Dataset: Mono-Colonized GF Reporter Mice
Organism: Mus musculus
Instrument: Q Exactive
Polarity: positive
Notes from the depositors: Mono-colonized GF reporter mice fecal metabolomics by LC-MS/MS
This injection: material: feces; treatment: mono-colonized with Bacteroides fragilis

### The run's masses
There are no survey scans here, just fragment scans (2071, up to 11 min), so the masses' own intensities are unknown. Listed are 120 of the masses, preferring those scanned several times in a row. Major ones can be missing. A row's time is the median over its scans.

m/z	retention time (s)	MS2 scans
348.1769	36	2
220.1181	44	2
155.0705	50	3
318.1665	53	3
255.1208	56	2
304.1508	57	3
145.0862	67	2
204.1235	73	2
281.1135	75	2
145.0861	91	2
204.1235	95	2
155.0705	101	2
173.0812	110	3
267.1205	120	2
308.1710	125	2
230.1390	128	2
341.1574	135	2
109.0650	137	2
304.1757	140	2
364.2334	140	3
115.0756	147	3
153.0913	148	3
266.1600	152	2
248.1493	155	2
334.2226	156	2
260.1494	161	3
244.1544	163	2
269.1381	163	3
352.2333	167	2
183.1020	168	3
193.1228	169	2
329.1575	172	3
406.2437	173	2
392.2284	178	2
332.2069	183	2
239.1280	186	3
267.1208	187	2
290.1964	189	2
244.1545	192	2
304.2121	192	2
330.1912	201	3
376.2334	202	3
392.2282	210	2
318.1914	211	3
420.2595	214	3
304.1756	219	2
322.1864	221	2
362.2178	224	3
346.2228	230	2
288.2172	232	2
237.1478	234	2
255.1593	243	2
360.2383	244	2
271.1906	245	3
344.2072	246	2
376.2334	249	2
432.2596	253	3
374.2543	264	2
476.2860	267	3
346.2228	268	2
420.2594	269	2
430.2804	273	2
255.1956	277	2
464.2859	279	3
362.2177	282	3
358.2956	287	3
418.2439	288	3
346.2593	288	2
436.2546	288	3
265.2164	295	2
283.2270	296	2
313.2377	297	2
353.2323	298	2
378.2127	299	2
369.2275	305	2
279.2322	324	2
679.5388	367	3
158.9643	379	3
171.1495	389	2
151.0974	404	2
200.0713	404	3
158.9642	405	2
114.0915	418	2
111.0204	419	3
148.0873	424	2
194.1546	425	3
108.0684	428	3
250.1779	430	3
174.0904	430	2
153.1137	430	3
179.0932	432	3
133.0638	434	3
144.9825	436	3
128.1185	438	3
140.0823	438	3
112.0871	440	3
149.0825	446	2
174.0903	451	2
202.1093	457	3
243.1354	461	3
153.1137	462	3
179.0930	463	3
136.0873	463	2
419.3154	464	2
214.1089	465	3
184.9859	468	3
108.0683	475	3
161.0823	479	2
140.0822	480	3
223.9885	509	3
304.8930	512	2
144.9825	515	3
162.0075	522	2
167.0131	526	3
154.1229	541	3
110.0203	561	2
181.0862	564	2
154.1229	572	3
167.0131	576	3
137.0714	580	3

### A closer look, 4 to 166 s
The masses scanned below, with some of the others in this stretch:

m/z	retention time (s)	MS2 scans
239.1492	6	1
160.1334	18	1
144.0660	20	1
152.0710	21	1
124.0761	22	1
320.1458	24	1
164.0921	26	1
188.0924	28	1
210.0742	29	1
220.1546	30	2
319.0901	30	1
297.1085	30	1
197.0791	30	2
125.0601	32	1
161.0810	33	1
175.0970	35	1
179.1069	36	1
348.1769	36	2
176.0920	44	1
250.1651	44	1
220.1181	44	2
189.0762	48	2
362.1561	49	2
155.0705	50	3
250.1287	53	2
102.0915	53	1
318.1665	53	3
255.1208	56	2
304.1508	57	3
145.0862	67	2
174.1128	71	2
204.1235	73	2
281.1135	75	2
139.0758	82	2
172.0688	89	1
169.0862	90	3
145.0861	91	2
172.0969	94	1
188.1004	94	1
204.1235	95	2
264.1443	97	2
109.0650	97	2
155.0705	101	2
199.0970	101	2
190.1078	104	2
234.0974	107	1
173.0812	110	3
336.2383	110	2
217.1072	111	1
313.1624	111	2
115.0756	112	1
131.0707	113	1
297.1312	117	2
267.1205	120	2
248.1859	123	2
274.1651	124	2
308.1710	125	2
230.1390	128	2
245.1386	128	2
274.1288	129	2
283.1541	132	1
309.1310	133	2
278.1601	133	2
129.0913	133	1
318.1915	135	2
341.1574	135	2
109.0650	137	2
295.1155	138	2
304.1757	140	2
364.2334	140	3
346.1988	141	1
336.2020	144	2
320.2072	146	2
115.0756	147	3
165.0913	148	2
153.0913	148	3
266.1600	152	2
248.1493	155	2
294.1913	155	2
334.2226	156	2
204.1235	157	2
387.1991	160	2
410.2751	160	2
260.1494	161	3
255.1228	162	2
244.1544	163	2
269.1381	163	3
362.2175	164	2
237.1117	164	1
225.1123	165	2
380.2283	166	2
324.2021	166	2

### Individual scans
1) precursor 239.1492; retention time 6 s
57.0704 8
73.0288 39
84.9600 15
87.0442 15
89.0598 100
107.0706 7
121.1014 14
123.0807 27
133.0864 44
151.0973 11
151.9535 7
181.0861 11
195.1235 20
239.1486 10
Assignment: C10H23O6+; most likely C10H22O6 as [M+H]+. No structure assigned.
Annotated peaks: m/z 57.0704 C4H9+; m/z 73.0288 C3H5O2+; m/z 87.0442 C4H7O2+; m/z 89.0598 C4H9O2+; m/z 107.0706 C4H11O3+; m/z 133.0864 C6H13O3+; m/z 151.0973 C6H15O4+ loss of C4H8O2; m/z 195.1235 C8H19O5+ loss of C2H4O; m/z 239.1486 C10H23O6+ (precursor)

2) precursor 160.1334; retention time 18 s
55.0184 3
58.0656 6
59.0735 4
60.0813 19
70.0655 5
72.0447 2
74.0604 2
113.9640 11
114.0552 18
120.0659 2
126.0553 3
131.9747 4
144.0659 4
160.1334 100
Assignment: Ion formula C8H18NO2+; adduct and structure open.
Annotated peaks: m/z 55.0184 C3H3O+; m/z 58.0656 C3H8N+; m/z 60.0813 C3H10N+; m/z 70.0655 C4H8N+ loss of C4H10O2; m/z 72.0447 C3H6NO+ loss of C5H12O; m/z 74.0604 C3H8NO+ loss of C5H10O; m/z 160.1334 C8H18NO2+ (precursor)

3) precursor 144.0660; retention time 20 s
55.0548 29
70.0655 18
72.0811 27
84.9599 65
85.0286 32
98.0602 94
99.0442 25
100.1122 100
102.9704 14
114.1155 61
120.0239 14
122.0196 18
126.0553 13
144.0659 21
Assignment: Ion formula C6H10NO3+; adduct and structure open.
Annotated peaks: m/z 55.0548 C4H7+ loss of C2H3NO3; m/z 70.0655 C4H8N+ loss of C2H2O3; m/z 72.0811 C4H10N+ loss of C2O3; m/z 85.0286 C4H5O2+ loss of C2H5NO; m/z 98.0602 C5H8NO+ loss of CH2O2; m/z 99.0442 C5H7O2+ loss of CH3NO; m/z 126.0553 C6H8NO2+ loss of H2O; m/z 144.0659 C6H10NO3+ (precursor)

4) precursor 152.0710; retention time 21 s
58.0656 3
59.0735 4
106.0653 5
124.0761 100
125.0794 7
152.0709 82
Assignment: Ion formula C8H10NO2+; adduct and structure open. Likely class: Pyridines and derivatives.
Annotated peaks: m/z 106.0653 C7H8N+ loss of CH2O2; m/z 124.0761 C7H10NO+ loss of CO; m/z 152.0709 C8H10NO2+ (precursor)

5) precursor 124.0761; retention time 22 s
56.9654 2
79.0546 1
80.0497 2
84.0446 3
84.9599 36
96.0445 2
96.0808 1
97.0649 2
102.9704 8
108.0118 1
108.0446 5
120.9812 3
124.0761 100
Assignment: Ion formula C7H10NO+; adduct and structure open. May be an in-source fragment.

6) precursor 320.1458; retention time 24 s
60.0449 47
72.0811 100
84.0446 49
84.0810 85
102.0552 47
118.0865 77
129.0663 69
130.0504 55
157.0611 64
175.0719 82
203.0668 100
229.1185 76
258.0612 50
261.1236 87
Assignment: C12H22N3O7+; most likely C12H21N3O7 as [M+H]+. No structure assigned.
Annotated peaks: m/z 60.0449 C2H6NO+; m/z 72.0811 C4H10N+; m/z 84.0446 C4H6NO+; m/z 84.0810 C5H10N+; m/z 102.0552 C4H8NO2+; m/z 118.0865 C5H12NO2+; m/z 129.0663 C5H9N2O2+; m/z 130.0504 C5H8NO3+; m/z 157.0611 C6H9N2O3+; m/z 175.0719 C6H11N2O4+; m/z 203.0668 C7H11N2O5+; m/z 229.1185 C10H17N2O4+ loss of C2H5NO3

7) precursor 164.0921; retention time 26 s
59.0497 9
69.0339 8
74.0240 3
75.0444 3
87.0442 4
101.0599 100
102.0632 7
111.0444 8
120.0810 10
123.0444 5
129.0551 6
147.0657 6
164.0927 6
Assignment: C6H14NO4+; most likely C6H10O4 as [M+NH4]+. No structure assigned.
Annotated peaks: m/z 59.0497 C3H7O+; m/z 69.0339 C4H5O+; m/z 101.0599 C5H9O2+ loss of CH5NO2; m/z 111.0444 C6H7O2+ loss of 2 H2O + NH3; m/z 129.0551 C6H9O3+ loss of H2O + NH3; m/z 147.0657 C6H11O4+ loss of NH3; m/z 164.0927 C6H14NO4+ (precursor)

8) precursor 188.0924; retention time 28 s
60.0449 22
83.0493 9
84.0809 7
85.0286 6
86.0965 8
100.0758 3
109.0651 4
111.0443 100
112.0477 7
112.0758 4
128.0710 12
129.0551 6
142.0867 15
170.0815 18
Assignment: Ion formula C8H14NO4+; adduct and structure open.
Annotated peaks: m/z 60.0449 C2H6NO+; m/z 83.0493 C5H7O+; m/z 84.0809 C5H10N+; m/z 85.0286 C4H5O2+; m/z 86.0965 C5H12N+; m/z 111.0443 C6H7O2+ loss of C2H7NO2; m/z 128.0710 C6H10NO2+ loss of C2H4O2; m/z 129.0551 C6H9O3+ loss of C2H5NO; m/z 142.0867 C7H12NO2+ loss of CH2O2; m/z 170.0815 C8H12NO3+ loss of H2O

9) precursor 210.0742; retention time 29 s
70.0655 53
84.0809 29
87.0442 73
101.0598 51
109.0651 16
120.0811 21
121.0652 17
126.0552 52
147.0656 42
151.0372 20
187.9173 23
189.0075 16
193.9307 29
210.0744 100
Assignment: Ion formula C8H13NNaO4+; adduct and structure open. Another ion of the same compound would help confirm this.
Annotated peaks: m/z 70.0655 C4H8N+; m/z 84.0809 C5H10N+; m/z 87.0442 C4H7O2+; m/z 101.0598 C5H9O2+; m/z 109.0651 C7H9O+; m/z 121.0652 C8H9O+; m/z 126.0552 C6H8NO2+ loss of C2H5NaO2; m/z 147.0656 C6H11O4+ loss of C2H2NNa; m/z 151.0372 C6H8NaO3+ loss of C2H5NO; m/z 210.0744 C8H13NNaO4+ (precursor)

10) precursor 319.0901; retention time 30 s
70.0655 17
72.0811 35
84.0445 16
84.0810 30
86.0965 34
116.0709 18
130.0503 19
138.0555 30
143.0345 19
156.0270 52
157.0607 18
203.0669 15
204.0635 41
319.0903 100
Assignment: C13H16N2NaO6+; most likely C13H16N2O6 as [M+Na]+. No structure assigned.
Annotated peaks: m/z 70.0655 C4H8N+; m/z 72.0811 C4H10N+; m/z 84.0445 C4H6NO+; m/z 84.0810 C5H10N+; m/z 86.0965 C5H12N+; m/z 116.0709 C5H10NO2+; m/z 130.0503 C5H8NO3+; m/z 138.0555 C7H8NO2+; m/z 143.0345 C6H7O4+; m/z 156.0270 C4H7NNaO4+; m/z 157.0607 C6H9N2O3+; m/z 203.0669 C7H11N2O5+; m/z 204.0635 C9H11NNaO3+; m/z 319.0903 C13H16N2NaO6+ (precursor)
Chance of each structure for C13H16N2O6 [M+Na]+: Aspartyltyrosine, NC(CC(=O)O)C(=O)NC(Cc1ccc(O)cc1)C(=O)O (7%); NC(CC(=O)NC(Cc1ccc(O)cc1)C(=O)O)C(=O)O (6%); something else (87%)

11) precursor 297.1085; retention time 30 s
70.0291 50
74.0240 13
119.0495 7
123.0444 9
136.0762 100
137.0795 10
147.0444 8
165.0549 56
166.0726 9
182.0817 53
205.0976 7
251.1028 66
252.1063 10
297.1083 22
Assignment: Appears at about the same time as scan 10, and the two masses fit one molecule, C13H16N2O6, as [M+Na]+ there and [M+H]+ here. Tentatively NC(CC(=O)NC(Cc1ccc(O)cc1)C(=O)O)C(=O)O (C13H16N2O6, [M+H]+).
Annotated peaks: m/z 70.0291 C3H4NO+; m/z 74.0240 C2H4NO2+; m/z 119.0495 C8H7O+; m/z 123.0444 C7H7O2+; m/z 136.0762 C8H10NO+; m/z 147.0444 C9H7O2+; m/z 165.0549 C9H9O3+; m/z 182.0817 C9H12NO3+; m/z 205.0976 C11H13N2O2+ loss of C2H4O4; m/z 251.1028 C12H15N2O4+ loss of CH2O2; m/z 297.1083 C13H17N2O6+ (precursor)
Chance of each structure for C13H16N2O6 [M+H]+: NC(CC(=O)NC(Cc1ccc(O)cc1)C(=O)O)C(=O)O (62%); Aspartyltyrosine, NC(CC(=O)O)C(=O)NC(Cc1ccc(O)cc1)C(=O)O (9%); something else (29%)

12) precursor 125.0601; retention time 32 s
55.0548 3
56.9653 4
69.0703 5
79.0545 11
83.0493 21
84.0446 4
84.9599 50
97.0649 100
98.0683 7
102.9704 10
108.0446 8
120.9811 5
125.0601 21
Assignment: Ion formula C7H9O2+; adduct and structure open.
Annotated peaks: m/z 69.0703 C5H9+ loss of C2O2; m/z 79.0545 C6H7+ loss of CH2O2; m/z 83.0493 C5H7O+ loss of C2H2O; m/z 97.0649 C6H9O+ loss of CO; m/z 125.0601 C7H9O2+ (precursor)

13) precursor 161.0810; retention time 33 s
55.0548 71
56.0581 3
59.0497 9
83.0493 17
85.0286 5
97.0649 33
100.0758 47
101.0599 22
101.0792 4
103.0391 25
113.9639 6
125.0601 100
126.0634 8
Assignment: C7H13O4+; most likely C7H12O4 as [M+H]+. No structure assigned.
Annotated peaks: m/z 55.0548 C4H7+; m/z 59.0497 C3H7O+; m/z 83.0493 C5H7O+ loss of C2H6O3; m/z 85.0286 C4H5O2+ loss of C3H8O2; m/z 97.0649 C6H9O+ loss of CH2O2 + H2O; m/z 101.0599 C5H9O2+ loss of C2H4O2; m/z 103.0391 C4H7O3+ loss of C3H6O; m/z 125.0601 C7H9O2+ loss of 2 H2O

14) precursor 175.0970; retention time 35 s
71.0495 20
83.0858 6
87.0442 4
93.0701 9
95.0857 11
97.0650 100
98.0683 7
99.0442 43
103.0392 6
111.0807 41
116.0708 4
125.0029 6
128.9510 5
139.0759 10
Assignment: C8H15O4+; most likely C8H14O4 as [M+H]+. No structure assigned.
Annotated peaks: m/z 71.0495 C4H7O+; m/z 83.0858 C6H11+ loss of C2H4O4; m/z 87.0442 C4H7O2+ loss of C4H8O2; m/z 93.0701 C7H9+; m/z 95.0857 C7H11+ loss of CH4O4; m/z 97.0650 C6H9O+ loss of C2H6O3; m/z 99.0442 C5H7O2+ loss of C3H8O2; m/z 103.0392 C4H7O3+ loss of C4H8O; m/z 111.0807 C7H11O+ loss of CH2O2 + H2O; m/z 139.0759 C8H11O2+ loss of 2 H2O

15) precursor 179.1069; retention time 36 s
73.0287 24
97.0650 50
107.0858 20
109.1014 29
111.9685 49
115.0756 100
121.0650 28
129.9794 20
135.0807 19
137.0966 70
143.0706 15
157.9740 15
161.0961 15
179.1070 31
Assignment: C11H15O2+; most likely C11H14O2 as [M+H]+. No structure assigned.
Annotated peaks: m/z 73.0287 C3H5O2+; m/z 97.0650 C6H9O+ loss of C5H6O; m/z 107.0858 C8H11+ loss of C3H4O2; m/z 109.1014 C8H13+ loss of C3H2O2; m/z 115.0756 C6H11O2+ loss of C5H4; m/z 121.0650 C8H9O+ loss of C3H6O; m/z 135.0807 C9H11O+ loss of C2H4O; m/z 161.0961 C11H13O+ loss of H2O; m/z 179.1070 C11H15O2+ (precursor)

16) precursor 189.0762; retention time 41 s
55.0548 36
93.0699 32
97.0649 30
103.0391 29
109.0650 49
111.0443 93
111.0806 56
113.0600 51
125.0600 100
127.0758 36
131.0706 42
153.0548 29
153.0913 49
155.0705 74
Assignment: Level 4: C8H13O5+.
Annotated peaks: m/z 55.0548 C4H7+; m/z 93.0699 C7H9+ loss of CH4O5; m/z 97.0649 C6H9O+ loss of C2H4O4; m/z 103.0391 C4H7O3+ loss of C4H6O2; m/z 109.0650 C7H9O+ loss of CH4O4; m/z 111.0443 C6H7O2+ loss of C2H6O3; m/z 111.0806 C7H11O+ loss of CH2O4; m/z 113.0600 C6H9O2+ loss of C2H4O3; m/z 125.0600 C7H9O2+ loss of CH2O2 + H2O; m/z 127.0758 C7H11O2+ loss of CH2O3; m/z 131.0706 C6H11O3+ loss of C2H2O2; m/z 153.0548 C8H9O3+ loss of 2 H2O

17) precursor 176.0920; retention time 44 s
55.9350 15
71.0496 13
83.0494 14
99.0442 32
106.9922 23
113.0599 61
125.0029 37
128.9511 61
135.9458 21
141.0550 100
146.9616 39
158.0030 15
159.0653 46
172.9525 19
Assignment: C7H14NO4+; most likely C7H10O4 as [M+NH4]+. No structure assigned. Much of the strong signal is not assigned to this ion.

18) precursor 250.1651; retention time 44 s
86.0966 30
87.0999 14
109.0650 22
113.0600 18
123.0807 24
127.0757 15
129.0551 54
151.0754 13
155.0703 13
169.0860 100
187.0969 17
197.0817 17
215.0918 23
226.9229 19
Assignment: Ion formula C11H24NO5+; adduct and structure open.
Annotated peaks: m/z 109.0650 C7H9O+; m/z 113.0600 C6H9O2+; m/z 127.0757 C7H11O2+; m/z 129.0551 C6H9O3+; m/z 151.0754 C9H11O2+; m/z 155.0703 C8H11O3+; m/z 169.0860 C9H13O3+; m/z 187.0969 C9H15O4+

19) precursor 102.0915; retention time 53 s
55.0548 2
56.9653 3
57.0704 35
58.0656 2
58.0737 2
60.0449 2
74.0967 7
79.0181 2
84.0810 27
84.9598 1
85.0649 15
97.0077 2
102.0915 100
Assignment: Ion formula C5H12NO+; adduct and structure open.
Annotated peaks: m/z 55.0548 C4H7+ loss of CH5NO; m/z 57.0704 C4H9+ loss of CH3NO; m/z 58.0656 C3H8N+ loss of C2H4O; m/z 60.0449 C2H6NO+ loss of C3H6; m/z 74.0967 C4H12N+ loss of CO; m/z 84.0810 C5H10N+ loss of H2O; m/z 85.0649 C5H9O+ loss of NH3; m/z 102.0915 C5H12NO+ (precursor)

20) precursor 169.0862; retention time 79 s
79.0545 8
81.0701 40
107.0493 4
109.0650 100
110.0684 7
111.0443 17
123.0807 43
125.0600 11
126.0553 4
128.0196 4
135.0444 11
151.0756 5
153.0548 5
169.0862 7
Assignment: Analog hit: Vanylglycol | COc1cc(C(O)CO)ccc1O | [M+H-H2O]+ | delta +2.0157 | +H2. Ion formula C9H13O3+. The link is tentative.
Annotated peaks: m/z 79.0545 C6H7+ loss of C3H6O3; m/z 81.0701 C6H9+ loss of C3H4O3; m/z 107.0493 C7H7O+ loss of C2H6O2; m/z 109.0650 C7H9O+ loss of C2H4O2; m/z 111.0443 C6H7O2+ loss of C3H6O; m/z 125.0600 C7H9O2+ loss of C2H4O; m/z 135.0444 C8H7O2+; m/z 151.0756 C9H11O2+ loss of H2O; m/z 153.0548 C8H9O3+ loss of CH4; m/z 169.0862 C9H13O3+ (precursor)

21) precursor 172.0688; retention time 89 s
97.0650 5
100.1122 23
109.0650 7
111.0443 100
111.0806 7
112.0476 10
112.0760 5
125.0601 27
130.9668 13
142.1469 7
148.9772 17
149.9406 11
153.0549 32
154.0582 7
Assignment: C8H11O4+; most likely C8H10O4 as [M+H]+. No structure assigned. The selected precursor is its M+1 isotope peak.

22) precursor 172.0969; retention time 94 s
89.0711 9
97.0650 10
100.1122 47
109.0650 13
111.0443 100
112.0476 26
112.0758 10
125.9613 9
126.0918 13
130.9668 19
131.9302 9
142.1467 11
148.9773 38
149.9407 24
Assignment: Ion formula C8H14NO3+; adduct and structure open.
Annotated peaks: m/z 97.0650 C6H9O+ loss of C2H5NO2; m/z 100.1122 C6H14N+ loss of C2O3; m/z 109.0650 C7H9O+ loss of CH5NO2; m/z 111.0443 C6H7O2+ loss of C2H7NO; m/z 112.0758 C6H10NO+ loss of C2H4O2; m/z 126.0918 C7H12NO+ loss of CH2O2

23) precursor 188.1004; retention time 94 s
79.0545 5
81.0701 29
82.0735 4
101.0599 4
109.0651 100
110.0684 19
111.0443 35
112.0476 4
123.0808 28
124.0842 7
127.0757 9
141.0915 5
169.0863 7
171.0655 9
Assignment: C9H15O4+; most likely C9H14O4 as [M+H]+. No structure assigned. The selected precursor is its M+1 isotope peak.

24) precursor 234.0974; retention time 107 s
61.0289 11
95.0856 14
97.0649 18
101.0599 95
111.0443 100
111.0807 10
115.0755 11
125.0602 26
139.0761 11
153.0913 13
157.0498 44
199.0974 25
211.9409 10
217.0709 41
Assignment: C9H16NO6+; most likely C9H12O6 as [M+NH4]+. No structure assigned.
Annotated peaks: m/z 61.0289 C2H5O2+; m/z 95.0856 C7H11+; m/z 97.0649 C6H9O+; m/z 101.0599 C5H9O2+; m/z 111.0443 C6H7O2+; m/z 111.0807 C7H11O+; m/z 115.0755 C6H11O2+; m/z 125.0602 C7H9O2+; m/z 139.0761 C8H11O2+ loss of CH5NO4; m/z 157.0498 C7H9O4+ loss of C2H7NO2; m/z 217.0709 C9H13O6+ loss of NH3

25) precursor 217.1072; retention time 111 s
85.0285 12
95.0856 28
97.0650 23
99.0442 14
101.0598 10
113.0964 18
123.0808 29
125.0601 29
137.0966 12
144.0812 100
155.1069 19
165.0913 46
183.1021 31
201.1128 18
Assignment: Ion formula C10H17O5+; adduct and structure open. Another ion of the same compound would help confirm this.

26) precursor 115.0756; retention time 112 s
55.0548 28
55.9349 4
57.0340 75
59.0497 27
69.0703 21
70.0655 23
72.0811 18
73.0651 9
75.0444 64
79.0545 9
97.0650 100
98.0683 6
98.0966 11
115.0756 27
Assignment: The ion is best explained as C6H11O2+.
Annotated peaks: m/z 55.0548 C4H7+ loss of C2H4O2; m/z 57.0340 C3H5O+ loss of C3H6O; m/z 59.0497 C3H7O+ loss of C3H4O; m/z 69.0703 C5H9+ loss of CH2O2; m/z 73.0651 C4H9O+ loss of C2H2O; m/z 75.0444 C3H7O2+ loss of C3H4; m/z 79.0545 C6H7+ loss of 2 H2O; m/z 97.0650 C6H9O+ loss of H2O; m/z 115.0756 C6H11O2+ (precursor)

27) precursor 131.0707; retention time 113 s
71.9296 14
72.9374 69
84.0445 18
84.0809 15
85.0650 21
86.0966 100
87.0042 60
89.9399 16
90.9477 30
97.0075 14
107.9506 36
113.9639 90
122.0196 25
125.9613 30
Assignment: Mass differences fit CH2O2 to 85.0650. Low-mass fragments fit 85.0650 C5H9O+, 84.0445 C4H6NO+. Possible markers: 84.0445 (glutamate or glutamine fragment). No confident formula. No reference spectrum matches.

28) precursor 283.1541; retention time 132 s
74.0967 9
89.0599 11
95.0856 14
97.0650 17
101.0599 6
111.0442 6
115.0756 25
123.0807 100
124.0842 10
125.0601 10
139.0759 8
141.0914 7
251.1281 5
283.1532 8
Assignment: C15H23O5+; most likely C15H22O5 as [M+H]+. No structure assigned.
Annotated peaks: m/z 89.0599 C4H9O2+; m/z 95.0856 C7H11+; m/z 97.0650 C6H9O+; m/z 101.0599 C5H9O2+; m/z 111.0442 C6H7O2+; m/z 115.0756 C6H11O2+; m/z 125.0601 C7H9O2+; m/z 139.0759 C8H11O2+; m/z 141.0914 C8H13O2+; m/z 251.1281 C14H19O4+ loss of CH4O; m/z 283.1532 C15H23O5+ (precursor)

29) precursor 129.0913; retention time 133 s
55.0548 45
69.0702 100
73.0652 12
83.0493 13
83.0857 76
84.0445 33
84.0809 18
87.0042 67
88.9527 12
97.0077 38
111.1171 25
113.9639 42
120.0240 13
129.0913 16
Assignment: Mass differences fit CH2O2 to 83.0857, C2H6O to 83.0493, C2H4O2 to 69.0702. Low-mass fragments fit 84.0809 C5H10N+, 84.0445 C4H6NO+, 83.0857 C6H11+, 83.0493 C5H7O+, 73.0652 C4H9O+, 69.0702 C5H9+, 55.0548 C4H7+. Possible markers: 84.0809 (lysine or pipecolate immonium), 84.0445 (glutamate or glutamine fragment). No confident formula. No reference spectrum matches.

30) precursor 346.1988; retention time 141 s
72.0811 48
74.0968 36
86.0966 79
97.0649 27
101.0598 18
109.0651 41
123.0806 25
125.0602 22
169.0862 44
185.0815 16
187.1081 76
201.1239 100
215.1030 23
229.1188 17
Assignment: C15H28N3O6+; most likely C15H27N3O6 as [M+H]+. No structure assigned. This scan alone may not settle the call.
Annotated peaks: m/z 72.0811 C4H10N+; m/z 74.0968 C4H12N+; m/z 86.0966 C5H12N+; m/z 97.0649 C6H9O+; m/z 101.0598 C5H9O2+; m/z 109.0651 C7H9O+; m/z 125.0602 C7H9O2+; m/z 169.0862 C9H13O3+; m/z 185.0815 C9H13O4+; m/z 187.1081 C8H15N2O3+; m/z 201.1239 C9H17N2O3+; m/z 215.1030 C9H15N2O4+; m/z 229.1188 C10H17N2O4+
Chance of each structure for C15H27N3O6 [M+H]+: Leu-Asp-Val, CC(C)CC(N)C(=O)NC(CC(=O)O)C(=O)NC(C(=O)O)C(C)C (11%); Asp-Leu-Val, CC(C)CC(NC(=O)C(N)CC(=O)O)C(=O)NC(C(=O)O)C(C)C (10%); Asp-Ile-Val, CCC(C)C(NC(=O)C(N)CC(=O)O)C(=O)NC(C(=O)O)C(C)C (7%); Ile-Asp-Val, CCC(C)C(N)C(=O)NC(CC(=O)O)C(=O)NC(C(=O)O)C(C)C (4%); something else (68%)

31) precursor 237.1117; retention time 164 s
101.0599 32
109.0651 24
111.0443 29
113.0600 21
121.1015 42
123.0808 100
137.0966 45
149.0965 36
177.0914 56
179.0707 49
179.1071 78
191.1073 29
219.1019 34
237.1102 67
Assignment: Mass differences fit H2O to 219.1019, CH2O2 to 191.1073, C2H4O2 to 177.0914. Ranked ion formulas (unconfirmed): C13H17O4+ 0.89. Top candidate: [M+H]+ of C13H16O4. If C13H17O4+: fragment formulas: 219.1019 C13H15O3+, 191.1073 C12H15O2+, 179.1071 C11H15O2+, 179.0707 C10H11O3+, 177.0914 C11H13O2+, 149.0965 C10H13O+, 113.0600 C6H9O2+, 111.0443 C6H7O2+, 109.0651 C7H9O+, 101.0599 C5H9O2+. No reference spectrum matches. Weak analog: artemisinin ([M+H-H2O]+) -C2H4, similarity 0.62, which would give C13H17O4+.

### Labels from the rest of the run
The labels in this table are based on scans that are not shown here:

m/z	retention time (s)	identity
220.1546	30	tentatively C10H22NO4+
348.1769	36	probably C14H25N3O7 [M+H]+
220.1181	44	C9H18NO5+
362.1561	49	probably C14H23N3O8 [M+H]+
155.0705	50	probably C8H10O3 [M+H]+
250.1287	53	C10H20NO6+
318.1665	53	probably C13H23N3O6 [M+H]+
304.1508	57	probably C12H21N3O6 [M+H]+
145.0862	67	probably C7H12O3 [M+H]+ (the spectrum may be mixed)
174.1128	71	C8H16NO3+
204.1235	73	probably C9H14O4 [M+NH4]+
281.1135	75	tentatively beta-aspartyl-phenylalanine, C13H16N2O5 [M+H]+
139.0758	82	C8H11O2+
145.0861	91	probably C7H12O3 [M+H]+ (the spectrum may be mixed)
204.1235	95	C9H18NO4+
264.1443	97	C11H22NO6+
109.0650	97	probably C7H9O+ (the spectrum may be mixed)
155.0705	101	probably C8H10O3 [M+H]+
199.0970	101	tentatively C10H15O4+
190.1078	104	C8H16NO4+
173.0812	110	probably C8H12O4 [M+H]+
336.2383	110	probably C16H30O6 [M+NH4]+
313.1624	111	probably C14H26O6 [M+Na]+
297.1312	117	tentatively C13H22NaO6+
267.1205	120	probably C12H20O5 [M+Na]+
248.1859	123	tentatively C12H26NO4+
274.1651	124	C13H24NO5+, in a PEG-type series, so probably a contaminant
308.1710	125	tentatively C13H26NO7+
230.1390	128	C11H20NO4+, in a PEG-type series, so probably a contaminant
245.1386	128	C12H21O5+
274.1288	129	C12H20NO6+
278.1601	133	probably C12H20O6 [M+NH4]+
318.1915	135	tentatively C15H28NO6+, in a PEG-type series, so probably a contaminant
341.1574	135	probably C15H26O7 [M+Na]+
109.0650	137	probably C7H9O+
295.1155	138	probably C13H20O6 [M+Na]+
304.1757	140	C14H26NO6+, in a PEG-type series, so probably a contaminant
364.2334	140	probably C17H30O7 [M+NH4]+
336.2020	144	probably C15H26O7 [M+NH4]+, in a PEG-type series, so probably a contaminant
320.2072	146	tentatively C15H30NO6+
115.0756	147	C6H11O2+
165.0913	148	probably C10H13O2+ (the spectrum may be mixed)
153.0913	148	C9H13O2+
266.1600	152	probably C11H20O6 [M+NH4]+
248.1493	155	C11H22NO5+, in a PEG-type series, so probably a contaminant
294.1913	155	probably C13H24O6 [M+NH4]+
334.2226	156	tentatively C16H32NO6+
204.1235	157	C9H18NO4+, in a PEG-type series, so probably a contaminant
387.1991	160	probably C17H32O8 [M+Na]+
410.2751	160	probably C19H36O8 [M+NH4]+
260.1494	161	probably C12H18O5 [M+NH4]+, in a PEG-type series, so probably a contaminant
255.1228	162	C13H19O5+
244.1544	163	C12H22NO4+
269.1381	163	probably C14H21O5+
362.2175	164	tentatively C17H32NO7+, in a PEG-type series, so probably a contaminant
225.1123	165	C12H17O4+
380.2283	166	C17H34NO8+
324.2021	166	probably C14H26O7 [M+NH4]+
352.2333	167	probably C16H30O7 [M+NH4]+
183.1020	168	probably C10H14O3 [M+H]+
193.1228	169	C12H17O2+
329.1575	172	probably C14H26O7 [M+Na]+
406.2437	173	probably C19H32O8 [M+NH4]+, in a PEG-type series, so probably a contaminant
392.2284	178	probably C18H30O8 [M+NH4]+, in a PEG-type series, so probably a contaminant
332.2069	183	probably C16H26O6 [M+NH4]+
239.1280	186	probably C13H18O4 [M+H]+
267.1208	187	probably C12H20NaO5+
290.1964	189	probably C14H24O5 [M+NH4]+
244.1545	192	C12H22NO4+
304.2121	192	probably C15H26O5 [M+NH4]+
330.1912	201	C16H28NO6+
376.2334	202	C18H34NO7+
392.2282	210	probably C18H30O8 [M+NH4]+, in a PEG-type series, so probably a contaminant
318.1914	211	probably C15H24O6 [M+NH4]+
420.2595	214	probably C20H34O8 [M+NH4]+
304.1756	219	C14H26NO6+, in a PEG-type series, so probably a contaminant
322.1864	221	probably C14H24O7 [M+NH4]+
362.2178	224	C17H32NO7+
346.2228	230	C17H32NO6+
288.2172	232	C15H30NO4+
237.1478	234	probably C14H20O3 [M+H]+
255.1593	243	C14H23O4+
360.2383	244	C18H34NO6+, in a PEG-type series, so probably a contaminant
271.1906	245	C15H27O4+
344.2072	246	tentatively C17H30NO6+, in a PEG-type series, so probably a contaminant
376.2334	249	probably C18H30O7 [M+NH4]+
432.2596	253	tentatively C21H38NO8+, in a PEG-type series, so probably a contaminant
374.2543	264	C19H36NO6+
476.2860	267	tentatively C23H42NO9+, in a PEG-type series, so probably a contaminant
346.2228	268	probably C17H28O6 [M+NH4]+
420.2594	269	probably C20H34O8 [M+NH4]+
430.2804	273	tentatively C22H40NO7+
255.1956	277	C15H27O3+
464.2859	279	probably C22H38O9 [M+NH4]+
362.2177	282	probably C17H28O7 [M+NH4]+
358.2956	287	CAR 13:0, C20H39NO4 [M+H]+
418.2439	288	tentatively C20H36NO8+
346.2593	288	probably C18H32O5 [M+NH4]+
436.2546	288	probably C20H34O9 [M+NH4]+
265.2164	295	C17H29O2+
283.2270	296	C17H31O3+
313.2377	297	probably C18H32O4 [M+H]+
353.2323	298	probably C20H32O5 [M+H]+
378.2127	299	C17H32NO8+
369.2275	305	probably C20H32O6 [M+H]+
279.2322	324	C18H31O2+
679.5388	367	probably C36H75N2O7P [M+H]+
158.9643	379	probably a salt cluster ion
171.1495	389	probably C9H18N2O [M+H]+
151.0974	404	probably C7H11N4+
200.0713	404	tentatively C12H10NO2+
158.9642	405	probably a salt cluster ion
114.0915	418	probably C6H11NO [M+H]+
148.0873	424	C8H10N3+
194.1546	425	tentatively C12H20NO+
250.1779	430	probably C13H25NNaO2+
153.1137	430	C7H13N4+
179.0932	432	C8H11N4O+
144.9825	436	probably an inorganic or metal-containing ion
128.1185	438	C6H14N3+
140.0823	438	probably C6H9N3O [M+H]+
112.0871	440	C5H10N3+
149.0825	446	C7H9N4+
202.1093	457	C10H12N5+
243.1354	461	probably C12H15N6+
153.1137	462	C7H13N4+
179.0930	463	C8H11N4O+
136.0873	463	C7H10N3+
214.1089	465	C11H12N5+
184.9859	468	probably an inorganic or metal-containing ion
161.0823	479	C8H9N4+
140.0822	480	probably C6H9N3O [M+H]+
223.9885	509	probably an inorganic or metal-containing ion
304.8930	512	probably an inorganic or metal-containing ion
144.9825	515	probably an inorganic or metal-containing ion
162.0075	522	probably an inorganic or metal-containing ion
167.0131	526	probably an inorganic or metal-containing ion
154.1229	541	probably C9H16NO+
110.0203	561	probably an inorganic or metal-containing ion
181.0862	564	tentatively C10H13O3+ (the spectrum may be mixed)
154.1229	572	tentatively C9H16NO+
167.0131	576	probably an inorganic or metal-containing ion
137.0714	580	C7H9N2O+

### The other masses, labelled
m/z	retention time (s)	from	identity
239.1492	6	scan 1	probably C10H22O6 [M+H]+
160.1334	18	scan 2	C8H18NO2+
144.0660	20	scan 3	C6H10NO3+
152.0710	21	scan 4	C8H10NO2+
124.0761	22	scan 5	probably C7H10NO+
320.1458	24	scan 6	probably C12H21N3O7 [M+H]+
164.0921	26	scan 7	probably C6H10O4 [M+NH4]+
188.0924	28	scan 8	C8H14NO4+
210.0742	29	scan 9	probably C8H13NNaO4+
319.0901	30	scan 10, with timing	probably [M+Na]+ of the molecule that gives 297.1085 (tentatively NC(CC(=O)NC(Cc1ccc(O)cc1)C(=O)O)C(=O)O)
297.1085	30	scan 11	tentatively NC(CC(=O)NC(Cc1ccc(O)cc1)C(=O)O)C(=O)O, C13H16N2O6 [M+H]+
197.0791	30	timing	probably [M+Na]+ of the molecule that gives 175.0970 (C8H14O4)
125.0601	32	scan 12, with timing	probably [M+H-2H2O]+ of the molecule that gives 161.0810 (C7H12O4)
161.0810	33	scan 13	probably C7H12O4 [M+H]+
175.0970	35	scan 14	probably C8H14O4 [M+H]+
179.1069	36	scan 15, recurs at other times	probably C11H14O2 [M+H]+ (perhaps background, or a peak's tail)
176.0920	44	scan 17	probably C7H10O4 [M+NH4]+ (the spectrum may be mixed)
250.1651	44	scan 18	C11H24NO5+
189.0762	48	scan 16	C8H13O5+
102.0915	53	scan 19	C5H12NO+
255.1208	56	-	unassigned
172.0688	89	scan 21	perhaps an isotope peak of C8H11O4+
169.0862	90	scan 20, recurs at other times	C9H13O3+ (perhaps background, or a peak's tail)
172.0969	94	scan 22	C8H14NO3+
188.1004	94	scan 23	perhaps an isotope peak of C9H15O4+
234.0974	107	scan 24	probably C9H12O6 [M+NH4]+
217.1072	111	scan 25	probably C10H17O5+
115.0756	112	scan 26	C6H11O2+
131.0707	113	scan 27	unassigned
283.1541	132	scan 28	probably C15H22O5 [M+H]+
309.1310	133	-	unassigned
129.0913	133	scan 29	unassigned
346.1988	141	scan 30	probably C15H27N3O6 [M+H]+
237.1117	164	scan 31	unassigned
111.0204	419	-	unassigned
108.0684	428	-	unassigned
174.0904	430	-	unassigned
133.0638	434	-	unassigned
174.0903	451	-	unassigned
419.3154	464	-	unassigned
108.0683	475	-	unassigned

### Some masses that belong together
- At 30 s, 2 masses probably come from one molecule, tentatively NC(CC(=O)NC(Cc1ccc(O)cc1)C(=O)O)C(=O)O (C13H16N2O6): 297.1085 [M+H]+ and 319.0901 [M+Na]+.
- At 33 s, 2 masses probably come from one molecule, C7H12O4: 161.0810 [M+H]+ and 125.0601 [M+H-2H2O]+.
- At 35 s, 2 masses probably come from one molecule, C8H14O4: 175.0970 [M+H]+ and 197.0791 [M+Na]+.